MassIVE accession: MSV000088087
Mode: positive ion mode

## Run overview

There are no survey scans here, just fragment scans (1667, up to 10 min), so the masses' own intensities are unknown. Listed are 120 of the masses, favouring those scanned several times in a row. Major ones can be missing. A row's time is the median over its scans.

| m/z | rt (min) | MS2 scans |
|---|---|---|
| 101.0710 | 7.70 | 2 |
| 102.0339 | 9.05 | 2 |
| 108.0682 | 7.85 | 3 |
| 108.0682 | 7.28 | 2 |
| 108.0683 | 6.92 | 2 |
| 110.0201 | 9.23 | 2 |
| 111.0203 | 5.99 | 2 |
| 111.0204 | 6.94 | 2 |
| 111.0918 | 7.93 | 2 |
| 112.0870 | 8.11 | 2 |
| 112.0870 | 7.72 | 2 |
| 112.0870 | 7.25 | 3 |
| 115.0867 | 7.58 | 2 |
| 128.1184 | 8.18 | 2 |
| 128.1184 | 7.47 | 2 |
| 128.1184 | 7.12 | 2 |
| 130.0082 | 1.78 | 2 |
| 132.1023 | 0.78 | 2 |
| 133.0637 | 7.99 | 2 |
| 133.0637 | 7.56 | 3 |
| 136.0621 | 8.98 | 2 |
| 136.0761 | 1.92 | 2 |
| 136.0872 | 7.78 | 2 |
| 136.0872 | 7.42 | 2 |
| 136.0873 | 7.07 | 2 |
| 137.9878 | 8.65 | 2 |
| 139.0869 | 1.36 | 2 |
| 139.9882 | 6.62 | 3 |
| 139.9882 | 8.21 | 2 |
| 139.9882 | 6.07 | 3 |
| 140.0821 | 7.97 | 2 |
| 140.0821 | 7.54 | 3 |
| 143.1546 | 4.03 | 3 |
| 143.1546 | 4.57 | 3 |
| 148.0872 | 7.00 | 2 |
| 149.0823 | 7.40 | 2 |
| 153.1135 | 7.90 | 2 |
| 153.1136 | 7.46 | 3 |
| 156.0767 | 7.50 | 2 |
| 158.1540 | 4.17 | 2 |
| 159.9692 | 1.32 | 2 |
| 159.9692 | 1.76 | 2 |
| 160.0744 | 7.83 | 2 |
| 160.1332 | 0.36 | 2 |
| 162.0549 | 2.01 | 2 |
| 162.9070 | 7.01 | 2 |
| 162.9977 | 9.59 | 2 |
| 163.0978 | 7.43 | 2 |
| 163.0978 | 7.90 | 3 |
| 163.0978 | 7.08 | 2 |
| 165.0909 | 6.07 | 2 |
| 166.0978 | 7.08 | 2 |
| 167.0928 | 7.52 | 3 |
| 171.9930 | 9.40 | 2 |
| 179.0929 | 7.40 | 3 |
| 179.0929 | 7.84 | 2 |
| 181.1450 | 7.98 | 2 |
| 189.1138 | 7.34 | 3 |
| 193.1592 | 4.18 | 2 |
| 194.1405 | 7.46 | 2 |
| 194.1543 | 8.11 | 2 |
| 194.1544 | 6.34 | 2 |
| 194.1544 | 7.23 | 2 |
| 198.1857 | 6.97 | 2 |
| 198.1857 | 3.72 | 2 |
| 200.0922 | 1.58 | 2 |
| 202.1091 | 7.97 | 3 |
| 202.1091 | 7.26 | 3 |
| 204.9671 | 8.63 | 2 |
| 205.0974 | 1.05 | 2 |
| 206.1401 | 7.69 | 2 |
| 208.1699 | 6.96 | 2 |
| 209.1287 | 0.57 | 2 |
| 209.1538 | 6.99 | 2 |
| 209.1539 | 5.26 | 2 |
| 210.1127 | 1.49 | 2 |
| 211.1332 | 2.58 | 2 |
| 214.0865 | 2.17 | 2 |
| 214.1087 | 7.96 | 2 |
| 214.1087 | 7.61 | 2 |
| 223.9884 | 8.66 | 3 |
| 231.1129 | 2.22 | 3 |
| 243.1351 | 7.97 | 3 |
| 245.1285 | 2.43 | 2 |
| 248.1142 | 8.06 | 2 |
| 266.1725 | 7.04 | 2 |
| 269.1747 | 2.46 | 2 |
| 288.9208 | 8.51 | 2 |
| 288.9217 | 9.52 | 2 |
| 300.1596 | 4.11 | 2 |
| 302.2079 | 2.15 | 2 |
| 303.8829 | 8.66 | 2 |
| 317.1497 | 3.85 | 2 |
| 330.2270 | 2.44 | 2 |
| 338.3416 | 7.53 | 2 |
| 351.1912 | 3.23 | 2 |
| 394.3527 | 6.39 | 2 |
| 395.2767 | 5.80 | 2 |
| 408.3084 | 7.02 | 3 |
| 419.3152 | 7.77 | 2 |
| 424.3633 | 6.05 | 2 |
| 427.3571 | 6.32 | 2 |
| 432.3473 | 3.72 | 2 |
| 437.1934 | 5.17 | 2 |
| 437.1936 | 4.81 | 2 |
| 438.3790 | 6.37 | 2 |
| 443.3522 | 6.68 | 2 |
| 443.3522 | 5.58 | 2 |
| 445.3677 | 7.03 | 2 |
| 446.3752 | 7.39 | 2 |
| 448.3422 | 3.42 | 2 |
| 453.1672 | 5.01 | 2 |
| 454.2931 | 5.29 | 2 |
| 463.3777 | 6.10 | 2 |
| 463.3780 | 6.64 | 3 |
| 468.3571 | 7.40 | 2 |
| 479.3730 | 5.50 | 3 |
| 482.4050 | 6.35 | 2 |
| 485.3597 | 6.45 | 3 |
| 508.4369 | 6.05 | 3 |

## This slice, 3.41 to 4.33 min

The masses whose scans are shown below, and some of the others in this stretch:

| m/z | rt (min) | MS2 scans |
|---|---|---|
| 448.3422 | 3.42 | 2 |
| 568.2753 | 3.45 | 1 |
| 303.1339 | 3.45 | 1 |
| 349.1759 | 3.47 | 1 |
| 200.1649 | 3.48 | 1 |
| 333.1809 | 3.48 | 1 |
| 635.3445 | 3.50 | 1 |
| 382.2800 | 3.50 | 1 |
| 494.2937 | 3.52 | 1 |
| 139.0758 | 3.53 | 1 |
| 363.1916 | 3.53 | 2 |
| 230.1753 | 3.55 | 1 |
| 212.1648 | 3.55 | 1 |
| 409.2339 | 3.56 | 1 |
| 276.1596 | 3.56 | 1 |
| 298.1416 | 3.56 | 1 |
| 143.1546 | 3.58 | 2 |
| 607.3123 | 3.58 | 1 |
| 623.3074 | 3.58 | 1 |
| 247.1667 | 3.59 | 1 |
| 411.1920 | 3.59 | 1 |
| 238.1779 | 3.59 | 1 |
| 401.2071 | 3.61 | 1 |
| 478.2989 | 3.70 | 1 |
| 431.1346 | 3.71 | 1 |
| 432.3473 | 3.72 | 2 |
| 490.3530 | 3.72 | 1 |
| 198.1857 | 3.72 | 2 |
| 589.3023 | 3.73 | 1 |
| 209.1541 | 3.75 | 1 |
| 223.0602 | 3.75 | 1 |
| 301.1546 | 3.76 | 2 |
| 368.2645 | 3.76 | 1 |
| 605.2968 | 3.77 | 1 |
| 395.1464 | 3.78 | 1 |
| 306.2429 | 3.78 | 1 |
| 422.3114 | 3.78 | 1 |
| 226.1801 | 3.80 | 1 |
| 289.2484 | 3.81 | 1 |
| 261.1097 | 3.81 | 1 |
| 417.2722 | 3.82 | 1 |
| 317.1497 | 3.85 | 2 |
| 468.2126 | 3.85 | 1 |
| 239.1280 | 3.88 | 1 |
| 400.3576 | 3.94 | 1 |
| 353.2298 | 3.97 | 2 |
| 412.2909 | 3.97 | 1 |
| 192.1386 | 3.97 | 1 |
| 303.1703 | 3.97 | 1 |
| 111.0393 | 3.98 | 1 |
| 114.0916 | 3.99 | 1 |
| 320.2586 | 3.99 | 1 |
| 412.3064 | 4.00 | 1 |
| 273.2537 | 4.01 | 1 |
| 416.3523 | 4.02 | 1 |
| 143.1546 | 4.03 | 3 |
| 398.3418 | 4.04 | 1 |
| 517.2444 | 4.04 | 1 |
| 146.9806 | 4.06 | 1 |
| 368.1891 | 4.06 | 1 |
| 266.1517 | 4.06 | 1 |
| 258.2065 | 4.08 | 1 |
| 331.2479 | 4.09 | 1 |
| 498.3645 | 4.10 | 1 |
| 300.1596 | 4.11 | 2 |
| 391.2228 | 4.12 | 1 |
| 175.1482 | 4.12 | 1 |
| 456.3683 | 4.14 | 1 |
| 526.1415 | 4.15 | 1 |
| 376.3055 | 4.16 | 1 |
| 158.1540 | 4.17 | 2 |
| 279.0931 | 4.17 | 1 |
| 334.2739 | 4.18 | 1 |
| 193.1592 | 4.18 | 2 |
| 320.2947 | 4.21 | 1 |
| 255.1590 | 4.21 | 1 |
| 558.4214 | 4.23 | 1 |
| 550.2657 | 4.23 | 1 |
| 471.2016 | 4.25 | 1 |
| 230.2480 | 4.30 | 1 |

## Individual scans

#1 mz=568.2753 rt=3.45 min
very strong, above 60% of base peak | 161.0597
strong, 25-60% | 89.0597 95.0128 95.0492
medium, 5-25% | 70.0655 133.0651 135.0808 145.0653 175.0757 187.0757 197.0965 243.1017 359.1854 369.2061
Likely formula C28H38O11 ([M+NH4]+, ion C28H42NO11+). (p = 0.73).
Peaks: 89.0597 C4H9O2+; 95.0128 C5H3O2+; 95.0492 C6H7O+; 133.0651 C9H9O+; 135.0808 C9H11O+; 145.0653 C10H9O+; 161.0597 C10H9O2+; 175.0757 C11H11O2+; 187.0757 C12H11O2+; 197.0965 C14H13O+; 243.1017 C15H15O3+; 359.1854 C21H27O5+; 369.2061 C23H29O4+ (loss of C5H13NO7)

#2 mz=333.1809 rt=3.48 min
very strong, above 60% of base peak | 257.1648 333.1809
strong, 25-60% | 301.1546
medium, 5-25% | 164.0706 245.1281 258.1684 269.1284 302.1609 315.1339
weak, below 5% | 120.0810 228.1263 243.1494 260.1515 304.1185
Likely formula C18H24N2O4 ([M+H]+, ion C18H25N2O4+). (p = 0.95).
Peaks: 120.0810 C8H10N+; 164.0706 C9H10NO2+ (loss of C9H15NO2); 243.1494 C15H19N2O+ (loss of C3H6O3); 245.1281 C14H17N2O2+ (loss of C4H8O2); 257.1648 C16H21N2O+ (loss of C2H4O3); 269.1284 C16H17N2O2+; 301.1546 C17H21N2O3+ (loss of CH4O); 333.1809 C18H25N2O4+ precursor

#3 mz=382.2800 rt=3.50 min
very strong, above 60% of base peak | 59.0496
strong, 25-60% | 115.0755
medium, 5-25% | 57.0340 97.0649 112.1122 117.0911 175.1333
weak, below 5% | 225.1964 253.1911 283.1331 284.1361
Likely formula C18H36O7 ([M+NH4]+, ion C18H40NO7+). (p = 0.96).
Peaks: 57.0340 C3H5O+; 59.0496 C3H7O+; 97.0649 C6H9O+; 115.0755 C6H11O2+; 117.0911 C6H13O2+; 175.1333 C9H19O3+

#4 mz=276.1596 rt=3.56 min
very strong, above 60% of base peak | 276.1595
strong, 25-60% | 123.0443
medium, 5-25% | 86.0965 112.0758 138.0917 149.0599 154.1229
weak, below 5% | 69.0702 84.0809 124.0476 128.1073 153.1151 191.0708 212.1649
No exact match. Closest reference: Piperanine, O=C(C=CCCc1ccc2c(c1)OCO2)N1CCCCC1 ([M+H]+ 288.1594), shifted by -12.0000 (-C). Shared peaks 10, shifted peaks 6. Likely C16H21NO3, observed as [M+H]+. The link is tentative.
Peaks: 69.0702 C5H9+; 84.0809 C5H10N+ (loss of C11H12O3); 86.0965 C5H12N+ (loss of C11H10O3); 112.0758 C6H10NO+ (loss of C10H12O2); 123.0443 C7H7O2+ (loss of C9H15NO); 128.1073 C7H14NO+ (loss of C9H8O2); 138.0917 C8H12NO+ (loss of C8H10O2); 149.0599 C9H9O2+ (loss of C7H13NO); 154.1229 C9H16NO+ (loss of C7H6O2); 191.0708 C11H11O3+ (loss of C5H11N); 276.1595 C16H22NO3+ precursor

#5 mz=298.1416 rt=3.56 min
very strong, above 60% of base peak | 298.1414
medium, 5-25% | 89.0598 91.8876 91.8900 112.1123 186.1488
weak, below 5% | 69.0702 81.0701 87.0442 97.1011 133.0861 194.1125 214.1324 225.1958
Appears at about the same time as scan 4, and the two masses fit one molecule, C16H21NO3, as [M+H]+ there and [M+Na]+ here. The ion is then C16H21NNaO3+.

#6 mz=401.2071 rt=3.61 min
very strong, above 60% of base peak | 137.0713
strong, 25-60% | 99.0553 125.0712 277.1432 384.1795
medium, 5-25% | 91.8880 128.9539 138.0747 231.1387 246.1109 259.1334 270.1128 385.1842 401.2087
Ion formula C22H29N2O5+; adduct and structure open. (p = 0.94).
Peaks: 99.0553 C4H7N2O+; 125.0712 C6H9N2O+; 137.0713 C7H9N2O+; 231.1387 C15H19O2+ (loss of C7H10N2O3); 259.1334 C16H19O3+ (loss of C6H10N2O2); 270.1128 C16H16NO3+ (loss of C6H13NO2); 277.1432 C16H21O4+ (loss of C6H8N2O); 401.2087 C22H29N2O5+ precursor

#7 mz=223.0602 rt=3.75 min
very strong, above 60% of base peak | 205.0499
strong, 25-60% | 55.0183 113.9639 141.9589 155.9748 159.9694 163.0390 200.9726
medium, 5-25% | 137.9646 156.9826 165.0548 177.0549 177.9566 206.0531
Likely formula C11H10O5 ([M+H]+, ion C11H11O5+). Much of the strong signal is not assigned to this ion.

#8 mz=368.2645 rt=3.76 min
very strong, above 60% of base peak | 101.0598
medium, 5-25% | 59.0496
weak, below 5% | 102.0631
Likely formula C17H34O7 ([M+NH4]+, ion C17H38NO7+). (p = 0.93).
Candidates for C17H34O7 [M+NH4]+, with the chance of each: CC(=O)OCC(C)OCC(C)OCC(C)OCC(C)OCC(C)O (in silico), p=0.06; CC(=O)OC(C)COC(C)COC(C)COC(C)COC(C)CO (in silico), p=0.05; something else, p=0.89
Peaks: 59.0496 C3H7O+; 101.0598 C5H9O2+

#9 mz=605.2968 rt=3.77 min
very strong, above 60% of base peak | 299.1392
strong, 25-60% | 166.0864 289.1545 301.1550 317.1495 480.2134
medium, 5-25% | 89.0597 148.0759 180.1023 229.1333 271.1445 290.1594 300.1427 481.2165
Likely formula C33H40N4O7 ([M+H]+, ion C33H41N4O7+). (p = 0.88). Class: Tetrapyrroles and derivatives.
Peaks: 148.0759 C9H10NO+; 166.0864 C9H12NO2+; 180.1023 C10H14NO2+; 229.1333 C14H17N2O+; 271.1445 C16H19N2O2+; 289.1545 C16H21N2O3+; 299.1392 C17H19N2O3+; 301.1550 C17H21N2O3+; 317.1495 C17H21N2O4+; 480.2134 C26H30N3O6+ (loss of C7H11NO)

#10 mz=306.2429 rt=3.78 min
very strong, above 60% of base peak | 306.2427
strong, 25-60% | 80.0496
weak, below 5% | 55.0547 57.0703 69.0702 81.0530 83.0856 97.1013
Ion formula C19H32NO2+; adduct and structure open. (p = 1.00).
Peaks: 69.0702 C5H9+; 80.0496 C5H6N+; 83.0856 C6H11+; 306.2427 C19H32NO2+ precursor

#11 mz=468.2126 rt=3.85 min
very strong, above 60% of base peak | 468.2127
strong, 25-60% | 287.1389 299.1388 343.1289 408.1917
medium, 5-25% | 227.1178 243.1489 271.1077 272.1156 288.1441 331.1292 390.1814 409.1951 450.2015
Likely formula C25H29N3O6 ([M+H]+, ion C25H30N3O6+). (p = 0.98).
Candidates for C25H29N3O6 [M+H]+, with the chance of each: CCC1=C(C)C(=Cc2[nH]c(C=C3NC(=O)C(C)=C3CCC(=O)O)c(CCC(=O)O)c2C)NC1=O (in silico), p=0.10; CCC1=C(C)C(=O)NC1=Cc1[nH]c(C=C2NC(=O)C(C)=C2CCC(=O)O)c(CCC(=O)O)c1C (in silico), p=0.03; something else, p=0.87
Peaks: 227.1178 C14H15N2O+; 243.1489 C15H19N2O+; 271.1077 C15H15N2O3+ (loss of C10H15NO3); 272.1156 C15H16N2O3+•; 287.1389 C16H19N2O3+ (loss of C9H11NO3); 299.1388 C17H19N2O3+ (loss of C8H11NO3); 331.1292 C17H19N2O5+ (loss of C8H11NO); 343.1289 C18H19N2O5+ (loss of C7H11NO); 390.1814 C23H24N3O3+ (loss of C2H6O3); 408.1917 C23H26N3O4+ (loss of C2H4O2); 468.2127 C25H30N3O6+ precursor

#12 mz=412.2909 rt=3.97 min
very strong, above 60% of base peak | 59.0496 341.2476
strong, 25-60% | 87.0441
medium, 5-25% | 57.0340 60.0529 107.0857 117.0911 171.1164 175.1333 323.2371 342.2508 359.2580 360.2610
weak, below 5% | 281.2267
Fragments with one fitting formula: 117.0911 C6H13O2+, 107.0857 C8H11+, 87.0441 C4H7O2+, 59.0496 C3H7O+, 57.0340 C3H5O+.

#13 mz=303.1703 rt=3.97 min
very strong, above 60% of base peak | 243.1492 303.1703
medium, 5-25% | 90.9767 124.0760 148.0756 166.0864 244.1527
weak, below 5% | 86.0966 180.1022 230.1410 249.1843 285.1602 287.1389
Ion formula C17H23N2O3+; adduct and structure open. May be an in-source fragment. (p = 0.99).
Peaks: 124.0760 C7H10NO+ (loss of C10H13NO2); 148.0756 C9H10NO+ (loss of C8H13NO2); 166.0864 C9H12NO2+ (loss of C8H11NO); 243.1492 C15H19N2O+ (loss of C2H4O2); 287.1389 C16H19N2O3+ (loss of CH4); 303.1703 C17H23N2O3+ precursor

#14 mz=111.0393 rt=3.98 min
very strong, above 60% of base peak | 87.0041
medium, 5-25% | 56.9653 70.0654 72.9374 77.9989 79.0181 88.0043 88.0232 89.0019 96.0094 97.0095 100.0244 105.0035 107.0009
Unassigned.

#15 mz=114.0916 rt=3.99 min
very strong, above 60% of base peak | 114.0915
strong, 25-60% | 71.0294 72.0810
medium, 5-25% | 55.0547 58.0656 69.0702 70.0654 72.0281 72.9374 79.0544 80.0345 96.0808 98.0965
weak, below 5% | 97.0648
Likely formula C6H11NO ([M+H]+, ion C6H12NO+). (p = 0.86).
Candidates for C6H11NO [M+H]+, with the chance of each: 3-iminohexan-2-one, CCCC(=N)C(C)=O, p=0.08; 2-Acetylpyrrolidine, CC(=O)C1CCCN1, p=0.05; 5-iminohexan-2-one, CC(=N)CCC(C)=O, p=0.03; something else, p=0.84
Peaks: 55.0547 C4H7+ (loss of C2H5NO); 58.0656 C3H8N+ (loss of C3H4O); 69.0702 C5H9+ (loss of CH3NO); 70.0654 C4H8N+ (loss of C2H4O); 72.0810 C4H10N+ (loss of C2H2O); 79.0544 C6H7+ (loss of H2O + NH3); 96.0808 C6H10N+ (loss of H2O); 97.0648 C6H9O+ (loss of NH3); 114.0915 C6H12NO+ precursor

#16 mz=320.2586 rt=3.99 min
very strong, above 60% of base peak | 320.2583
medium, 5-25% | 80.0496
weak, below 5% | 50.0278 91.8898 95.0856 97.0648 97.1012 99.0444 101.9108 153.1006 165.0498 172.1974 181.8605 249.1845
Likely formula C20H33NO2 ([M+H]+, ion C20H34NO2+). (p = 0.82).
Peaks: 80.0496 C5H6N+; 95.0856 C7H11+; 97.0648 C6H9O+; 97.1012 C7H13+; 99.0444 C5H7O2+; 249.1845 C16H25O2+ (loss of C4H9N); 320.2583 C20H34NO2+ precursor

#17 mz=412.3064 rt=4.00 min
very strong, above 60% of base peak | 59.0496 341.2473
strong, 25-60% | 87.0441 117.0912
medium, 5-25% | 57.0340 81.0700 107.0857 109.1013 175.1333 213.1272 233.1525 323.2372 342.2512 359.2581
Likely formula C23H38O5 ([M+NH4]+, ion C23H42NO5+). (p = 0.84). Class: Steroids and steroid derivatives. This scan alone may not settle the call.
Candidates for C23H38O5 [M+NH4]+, with the chance of each: Noravicholic acid, CC(CC(=O)O)C1C(O)CC2C3C(O)CC4CC(O)CCC4(C)C3CCC21C, p=0.19; Norcholic acid, CC(CC(=O)O)C1CCC2C3C(O)CC4CC(O)CCC4(C)C3CC(O)C12C, p=0.16; Norhyocholic acid, CC(CC(=O)O)C1CCC2C3C(O)C(O)C4CC(O)CCC4(C)C3CCC12C, p=0.06; CC12CCC(O)CC1CC(O)C1C2CC(O)C2(C)C(CCCC(=O)O)CCC12, p=0.05; CC(CCC(=O)O)C1CCC2C1C(O)CC1C2C(O)CC2CC(O)CCC21C, p=0.04; something else, p=0.50
Peaks: 57.0340 C3H5O+; 59.0496 C3H7O+; 81.0700 C6H9+; 87.0441 C4H7O2+; 107.0857 C8H11+; 109.1013 C8H13+; 117.0912 C6H13O2+; 175.1333 C9H19O3+; 213.1272 C15H17O+; 323.2372 C23H31O+; 341.2473 C23H33O2+; 359.2581 C23H35O3+ (loss of 2 H2O + NH3)

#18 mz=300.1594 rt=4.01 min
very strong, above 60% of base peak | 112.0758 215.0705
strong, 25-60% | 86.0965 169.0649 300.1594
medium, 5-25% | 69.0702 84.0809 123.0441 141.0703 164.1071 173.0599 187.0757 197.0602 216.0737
Tentatively O=C(C=CC=CC=Cc1ccc(O)c(O)c1)N1CCCCC1 (C18H21NO3, [M+H]+). (p = 0.56).
Candidates for C18H21NO3 [M+H]+, with the chance of each: O=C(C=CC=CC=Cc1ccc(O)c(O)c1)N1CCCCC1, p=0.56; something else, p=0.44
Peaks: 69.0702 C5H9+; 84.0809 C5H10N+; 86.0965 C5H12N+; 112.0758 C6H10NO+ (loss of C12H12O2); 123.0441 C7H7O2+ (loss of C11H15NO); 141.0703 C11H9+ (loss of C7H13NO3); 164.1071 C10H14NO+ (loss of C8H8O2); 169.0649 C12H9O+ (loss of C6H13NO2); 173.0599 C11H9O2+ (loss of C7H13NO); 187.0757 C12H11O2+ (loss of C6H11NO); 197.0602 C13H9O2+ (loss of C5H13NO); 215.0705 C13H11O3+ (loss of C5H11N); 300.1594 C18H22NO3+ precursor

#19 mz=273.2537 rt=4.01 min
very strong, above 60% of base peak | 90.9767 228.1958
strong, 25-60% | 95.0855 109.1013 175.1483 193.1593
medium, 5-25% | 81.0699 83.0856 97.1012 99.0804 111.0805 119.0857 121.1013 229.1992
Precursor loses C2H7N to 228.1958. Fragments with one fitting formula: 109.1013 C8H13+, 99.0804 C6H11O+, 97.1012 C7H13+, 95.0855 C7H11+, 83.0856 C6H11+, 81.0699 C6H9+.

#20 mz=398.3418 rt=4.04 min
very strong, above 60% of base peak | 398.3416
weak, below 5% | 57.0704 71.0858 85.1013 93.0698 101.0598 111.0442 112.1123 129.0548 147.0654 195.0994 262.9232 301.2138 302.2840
Tentative composition C27H44NO+. This scan alone may not settle the call.

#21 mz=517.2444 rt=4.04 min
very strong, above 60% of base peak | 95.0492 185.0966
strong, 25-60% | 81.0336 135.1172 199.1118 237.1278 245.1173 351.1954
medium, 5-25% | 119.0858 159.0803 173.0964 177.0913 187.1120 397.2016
Likely formula C28H36O9 ([M+H]+, ion C28H37O9+). (p = 0.80).
Peaks: 81.0336 C5H5O+; 95.0492 C6H7O+; 119.0858 C9H11+; 135.1172 C10H15+; 159.0803 C11H11O+; 173.0964 C12H13O+; 177.0913 C11H13O2+; 185.0966 C13H13O+; 187.1120 C13H15O+; 199.1118 C14H15O+; 237.1278 C17H17O+; 245.1173 C15H17O3+; 351.1954 C23H27O3+ (loss of C5H10O6); 397.2016 C24H29O5+ (loss of C4H8O4)

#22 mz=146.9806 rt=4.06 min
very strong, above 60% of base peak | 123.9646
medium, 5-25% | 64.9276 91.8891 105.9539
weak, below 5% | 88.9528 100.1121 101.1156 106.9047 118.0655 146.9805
Likely inorganic or metal-containing ion. (p = 0.80)

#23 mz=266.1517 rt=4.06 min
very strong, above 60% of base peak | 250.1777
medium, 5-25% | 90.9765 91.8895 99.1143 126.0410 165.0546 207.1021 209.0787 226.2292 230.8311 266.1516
Tentative composition C13H25KNO2+. This ion alone may not settle the call. Much of the strong signal is not assigned to this ion.

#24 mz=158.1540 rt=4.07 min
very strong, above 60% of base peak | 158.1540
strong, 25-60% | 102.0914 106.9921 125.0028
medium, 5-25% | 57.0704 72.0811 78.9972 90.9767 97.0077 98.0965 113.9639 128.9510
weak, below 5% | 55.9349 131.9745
Ion formula C9H20NO+; adduct and structure open.

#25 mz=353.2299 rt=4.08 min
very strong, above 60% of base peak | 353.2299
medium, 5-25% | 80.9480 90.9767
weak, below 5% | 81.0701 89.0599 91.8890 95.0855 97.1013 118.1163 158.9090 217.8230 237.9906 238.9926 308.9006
Tentative composition C18H34NaO5+. This scan alone may not settle the call.

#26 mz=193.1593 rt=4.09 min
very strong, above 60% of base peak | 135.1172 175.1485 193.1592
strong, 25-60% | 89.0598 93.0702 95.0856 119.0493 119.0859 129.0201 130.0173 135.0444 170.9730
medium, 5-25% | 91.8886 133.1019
Ion formula C13H21O+; adduct and structure open. This scan alone may not settle the call. (p = 0.96).
Candidates for C13H20O [M+H]+, with the chance of each: Ionone, CC(=O)C=CC1C(C)=CCCC1(C)C, p=0.31; beta-ionone, CC(=O)C=CC1=C(C)CCCC1(C)C, p=0.20; Myrac aldehyde, CC(C)=CCCC1=CCC(C=O)CC1, p=0.07; CC(=O)CCC1=C(C)C=CCC1(C)C, p=0.04; something else, p=0.38
Peaks: 93.0702 C7H9+ (loss of C6H12O); 95.0856 C7H11+ (loss of C6H10O); 119.0859 C9H11+ (loss of C4H10O); 133.1019 C10H13+ (loss of C3H8O); 135.1172 C10H15+ (loss of C3H6O); 175.1485 C13H19+ (loss of H2O); 193.1592 C13H21O+ precursor

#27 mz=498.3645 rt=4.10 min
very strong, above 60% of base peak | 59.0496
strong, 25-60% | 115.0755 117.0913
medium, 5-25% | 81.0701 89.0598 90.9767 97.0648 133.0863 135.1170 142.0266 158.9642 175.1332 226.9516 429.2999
Likely formula C24H48O9 ([M+NH4]+, ion C24H52NO9+). (p = 0.83). Class: Organooxygen compounds.
Peaks: 59.0496 C3H7O+; 81.0701 C6H9+; 89.0598 C4H9O2+; 97.0648 C6H9O+; 115.0755 C6H11O2+; 117.0913 C6H13O2+; 133.0863 C6H13O3+; 135.1170 C10H15+; 175.1332 C9H19O3+

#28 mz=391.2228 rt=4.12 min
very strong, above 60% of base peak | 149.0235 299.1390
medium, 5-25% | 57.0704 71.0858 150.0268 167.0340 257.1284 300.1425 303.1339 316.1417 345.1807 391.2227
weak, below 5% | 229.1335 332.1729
Candidate ion formulas, none certain: C21H31N2O5+ 0.36. Precursor loses C2H6O to 345.1807. Fragments with one fitting formula: 71.0858 C5H11+, 57.0704 C4H9+.

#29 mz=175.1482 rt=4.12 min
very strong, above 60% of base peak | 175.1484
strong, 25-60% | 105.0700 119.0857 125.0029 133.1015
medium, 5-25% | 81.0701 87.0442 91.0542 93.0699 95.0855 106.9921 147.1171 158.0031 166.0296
Tentative composition C13H19+. May be an in-source fragment. (p = 0.82).
Peaks: 81.0701 C6H9+ (loss of C7H10); 91.0542 C7H7+ (loss of C6H12); 93.0699 C7H9+ (loss of C6H10); 95.0855 C7H11+ (loss of C6H8); 105.0700 C8H9+ (loss of C5H10); 119.0857 C9H11+ (loss of C4H8); 133.1015 C10H13+ (loss of C3H6); 147.1171 C11H15+ (loss of C2H4); 175.1484 C13H19+ precursor

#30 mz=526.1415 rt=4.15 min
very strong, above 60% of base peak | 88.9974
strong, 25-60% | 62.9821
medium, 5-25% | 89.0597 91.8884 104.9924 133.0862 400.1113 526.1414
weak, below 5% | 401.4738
Fragments with one fitting formula: 133.0862 C6H13O3+, 89.0597 C4H9O2+.

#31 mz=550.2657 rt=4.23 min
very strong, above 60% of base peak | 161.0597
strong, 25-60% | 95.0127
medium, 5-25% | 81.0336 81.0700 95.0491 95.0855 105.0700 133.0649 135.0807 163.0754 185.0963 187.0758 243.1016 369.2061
Likely formula C28H36O10 ([M+NH4]+, ion C28H40NO10+). (p = 0.76).
Candidates for C28H36O10 [M+NH4]+, with the chance of each: Nomilinic acid, CC(=O)OC(CC(=O)O)C1(C)C(C(C)(C)O)CC(=O)C2(C)C1CCC1(C)C(c3ccoc3)OC(=O)C3OC312, p=0.34; CC(=O)OC1CC2C(C)(C)OC(=O)CC(O)C2(C)C2C(O)CC3(C)C(c4ccoc4)OC(=O)C4OC43C12C, p=0.03; something else, p=0.63
Peaks: 81.0336 C5H5O+; 81.0700 C6H9+; 95.0127 C5H3O2+; 95.0491 C6H7O+; 95.0855 C7H11+; 105.0700 C8H9+; 133.0649 C9H9O+; 135.0807 C9H11O+; 161.0597 C10H9O2+; 163.0754 C10H11O2+; 185.0963 C13H13O+; 187.0758 C12H11O2+; 243.1016 C15H15O3+; 369.2061 C23H29O4+ (loss of C5H11NO6)

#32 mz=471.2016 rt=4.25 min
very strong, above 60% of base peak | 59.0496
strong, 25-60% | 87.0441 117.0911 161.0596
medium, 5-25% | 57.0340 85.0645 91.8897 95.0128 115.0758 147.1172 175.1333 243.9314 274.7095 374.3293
Tentative composition C26H31O8+. (p = 0.66).
Peaks: 57.0340 C3H5O+; 59.0496 C3H7O+; 85.0645 C5H9O+; 87.0441 C4H7O2+; 95.0128 C5H3O2+; 115.0758 C6H11O2+; 117.0911 C6H13O2+; 147.1172 C11H15+; 161.0596 C10H9O2+; 175.1333 C9H19O3+

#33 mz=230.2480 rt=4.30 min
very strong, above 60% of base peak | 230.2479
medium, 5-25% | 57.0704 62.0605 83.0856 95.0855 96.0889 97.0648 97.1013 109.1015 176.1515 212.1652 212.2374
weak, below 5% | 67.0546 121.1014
Likely formula C14H31NO ([M+H]+, ion C14H32NO+). (p = 0.81).
Peaks: 57.0704 C4H9+ (loss of C10H23NO); 62.0605 C2H8NO+ (loss of C12H24); 67.0546 C5H7+; 83.0856 C6H11+; 95.0855 C7H11+; 97.1013 C7H13+; 109.1015 C8H13+; 212.2374 C14H30N+ (loss of H2O); 230.2479 C14H32NO+ precursor

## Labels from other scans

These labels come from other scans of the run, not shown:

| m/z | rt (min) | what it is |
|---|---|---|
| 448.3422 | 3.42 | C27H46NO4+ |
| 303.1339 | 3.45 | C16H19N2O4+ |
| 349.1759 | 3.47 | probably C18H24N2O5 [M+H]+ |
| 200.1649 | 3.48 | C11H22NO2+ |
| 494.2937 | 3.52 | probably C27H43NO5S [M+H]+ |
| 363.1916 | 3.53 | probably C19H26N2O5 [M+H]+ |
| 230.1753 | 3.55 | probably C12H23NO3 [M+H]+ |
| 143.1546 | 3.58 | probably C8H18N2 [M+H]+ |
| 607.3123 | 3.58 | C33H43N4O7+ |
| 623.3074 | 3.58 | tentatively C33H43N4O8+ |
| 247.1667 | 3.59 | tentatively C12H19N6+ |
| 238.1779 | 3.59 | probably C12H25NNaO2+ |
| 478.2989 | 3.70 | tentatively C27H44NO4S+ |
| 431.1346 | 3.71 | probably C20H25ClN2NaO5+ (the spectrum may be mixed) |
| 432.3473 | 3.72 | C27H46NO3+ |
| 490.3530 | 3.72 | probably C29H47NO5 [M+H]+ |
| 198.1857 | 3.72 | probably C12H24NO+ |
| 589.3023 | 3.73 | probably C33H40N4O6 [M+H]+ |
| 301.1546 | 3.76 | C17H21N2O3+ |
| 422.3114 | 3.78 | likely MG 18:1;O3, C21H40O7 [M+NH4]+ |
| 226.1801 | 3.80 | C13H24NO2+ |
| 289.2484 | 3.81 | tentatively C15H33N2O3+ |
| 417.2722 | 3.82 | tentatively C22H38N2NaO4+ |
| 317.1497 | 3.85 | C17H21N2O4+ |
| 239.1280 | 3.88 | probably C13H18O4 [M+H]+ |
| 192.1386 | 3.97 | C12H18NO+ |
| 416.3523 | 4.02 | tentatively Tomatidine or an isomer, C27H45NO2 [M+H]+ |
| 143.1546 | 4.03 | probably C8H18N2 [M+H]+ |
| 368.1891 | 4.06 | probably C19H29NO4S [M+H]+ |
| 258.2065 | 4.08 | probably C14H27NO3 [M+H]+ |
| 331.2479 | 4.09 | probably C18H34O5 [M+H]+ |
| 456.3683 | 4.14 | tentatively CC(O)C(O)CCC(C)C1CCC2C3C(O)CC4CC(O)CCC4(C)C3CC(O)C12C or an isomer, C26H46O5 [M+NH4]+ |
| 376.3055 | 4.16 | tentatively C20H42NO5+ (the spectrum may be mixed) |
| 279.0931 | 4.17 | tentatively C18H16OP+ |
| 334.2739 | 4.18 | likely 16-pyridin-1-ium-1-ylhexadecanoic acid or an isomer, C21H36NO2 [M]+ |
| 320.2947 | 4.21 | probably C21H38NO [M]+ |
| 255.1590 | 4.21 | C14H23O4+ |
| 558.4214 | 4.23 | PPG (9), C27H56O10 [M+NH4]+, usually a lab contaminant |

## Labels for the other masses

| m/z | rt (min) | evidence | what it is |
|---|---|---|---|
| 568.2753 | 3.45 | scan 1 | probably C28H38O11 [M+NH4]+ |
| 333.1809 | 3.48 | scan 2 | probably C18H24N2O4 [M+H]+ |
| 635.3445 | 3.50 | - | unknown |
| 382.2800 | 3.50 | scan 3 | probably C18H36O7 [M+NH4]+ |
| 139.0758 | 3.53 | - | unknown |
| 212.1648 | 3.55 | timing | probably [M+H-H2O]+ of the molecule that gives 230.1753 (C12H23NO3) |
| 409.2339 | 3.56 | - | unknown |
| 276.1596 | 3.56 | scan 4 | probably C16H21NO3 [M+H]+ |
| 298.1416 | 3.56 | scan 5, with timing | probably [M+Na]+ of the molecule that gives 276.1596 (C16H21NO3) |
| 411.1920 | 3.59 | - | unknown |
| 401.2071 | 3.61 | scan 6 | C22H29N2O5+ |
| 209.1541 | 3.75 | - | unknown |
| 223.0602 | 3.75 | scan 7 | probably C11H10O5 [M+H]+ (the spectrum may be mixed) |
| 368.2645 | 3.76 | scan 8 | probably C17H34O7 [M+NH4]+ |
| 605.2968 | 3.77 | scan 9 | probably C33H40N4O7 [M+H]+ |
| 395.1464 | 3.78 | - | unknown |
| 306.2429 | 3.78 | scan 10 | C19H32NO2+ |
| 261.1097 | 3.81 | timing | probably [M+Na]+ of the molecule that gives 239.1280 (C13H18O4) |
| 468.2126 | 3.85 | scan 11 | probably C25H29N3O6 [M+H]+ |
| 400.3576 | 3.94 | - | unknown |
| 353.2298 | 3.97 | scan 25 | tentatively C18H34NaO5+ |
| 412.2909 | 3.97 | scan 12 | unknown |
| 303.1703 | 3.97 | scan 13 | C17H23N2O3+ |
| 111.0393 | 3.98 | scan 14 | unknown |
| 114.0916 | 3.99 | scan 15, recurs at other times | probably C6H11NO [M+H]+ (perhaps background, or a peak's tail) |
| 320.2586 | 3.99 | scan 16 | probably C20H33NO2 [M+H]+ |
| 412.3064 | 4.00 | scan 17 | probably C23H38O5 [M+NH4]+ |
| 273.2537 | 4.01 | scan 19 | unknown |
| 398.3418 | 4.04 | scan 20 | tentatively C27H44NO+ |
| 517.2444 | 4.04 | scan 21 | probably C28H36O9 [M+H]+ |
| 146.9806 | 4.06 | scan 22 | probably an inorganic or metal-containing ion |
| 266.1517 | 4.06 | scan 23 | tentatively C13H25KNO2+ (the spectrum may be mixed) |
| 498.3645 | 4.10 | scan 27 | probably C24H48O9 [M+NH4]+ |
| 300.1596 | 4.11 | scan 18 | tentatively O=C(C=CC=CC=Cc1ccc(O)c(O)c1)N1CCCCC1, C18H21NO3 [M+H]+ |
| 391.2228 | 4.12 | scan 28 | unknown |
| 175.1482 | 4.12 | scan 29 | tentatively C13H19+ |
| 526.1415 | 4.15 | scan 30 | unknown |
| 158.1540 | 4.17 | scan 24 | probably C9H20NO+ |
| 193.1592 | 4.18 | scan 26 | probably C13H21O+ |
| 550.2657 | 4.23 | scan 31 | probably C28H36O10 [M+NH4]+ |
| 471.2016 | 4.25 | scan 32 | tentatively C26H31O8+ |
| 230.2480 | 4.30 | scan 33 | probably C14H31NO [M+H]+ |

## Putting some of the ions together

- At 3.55 min, 2 masses probably come from one molecule, C12H23NO3: 230.1753 [M+H]+ and 212.1648 [M+H-H2O]+.
- At 3.56 min, 2 masses probably come from one molecule, C16H21NO3: 276.1596 [M+H]+ and 298.1416 [M+Na]+.
- At 3.88 min, 2 masses probably come from one molecule, C13H18O4: 239.1280 [M+H]+ and 261.1097 [M+Na]+.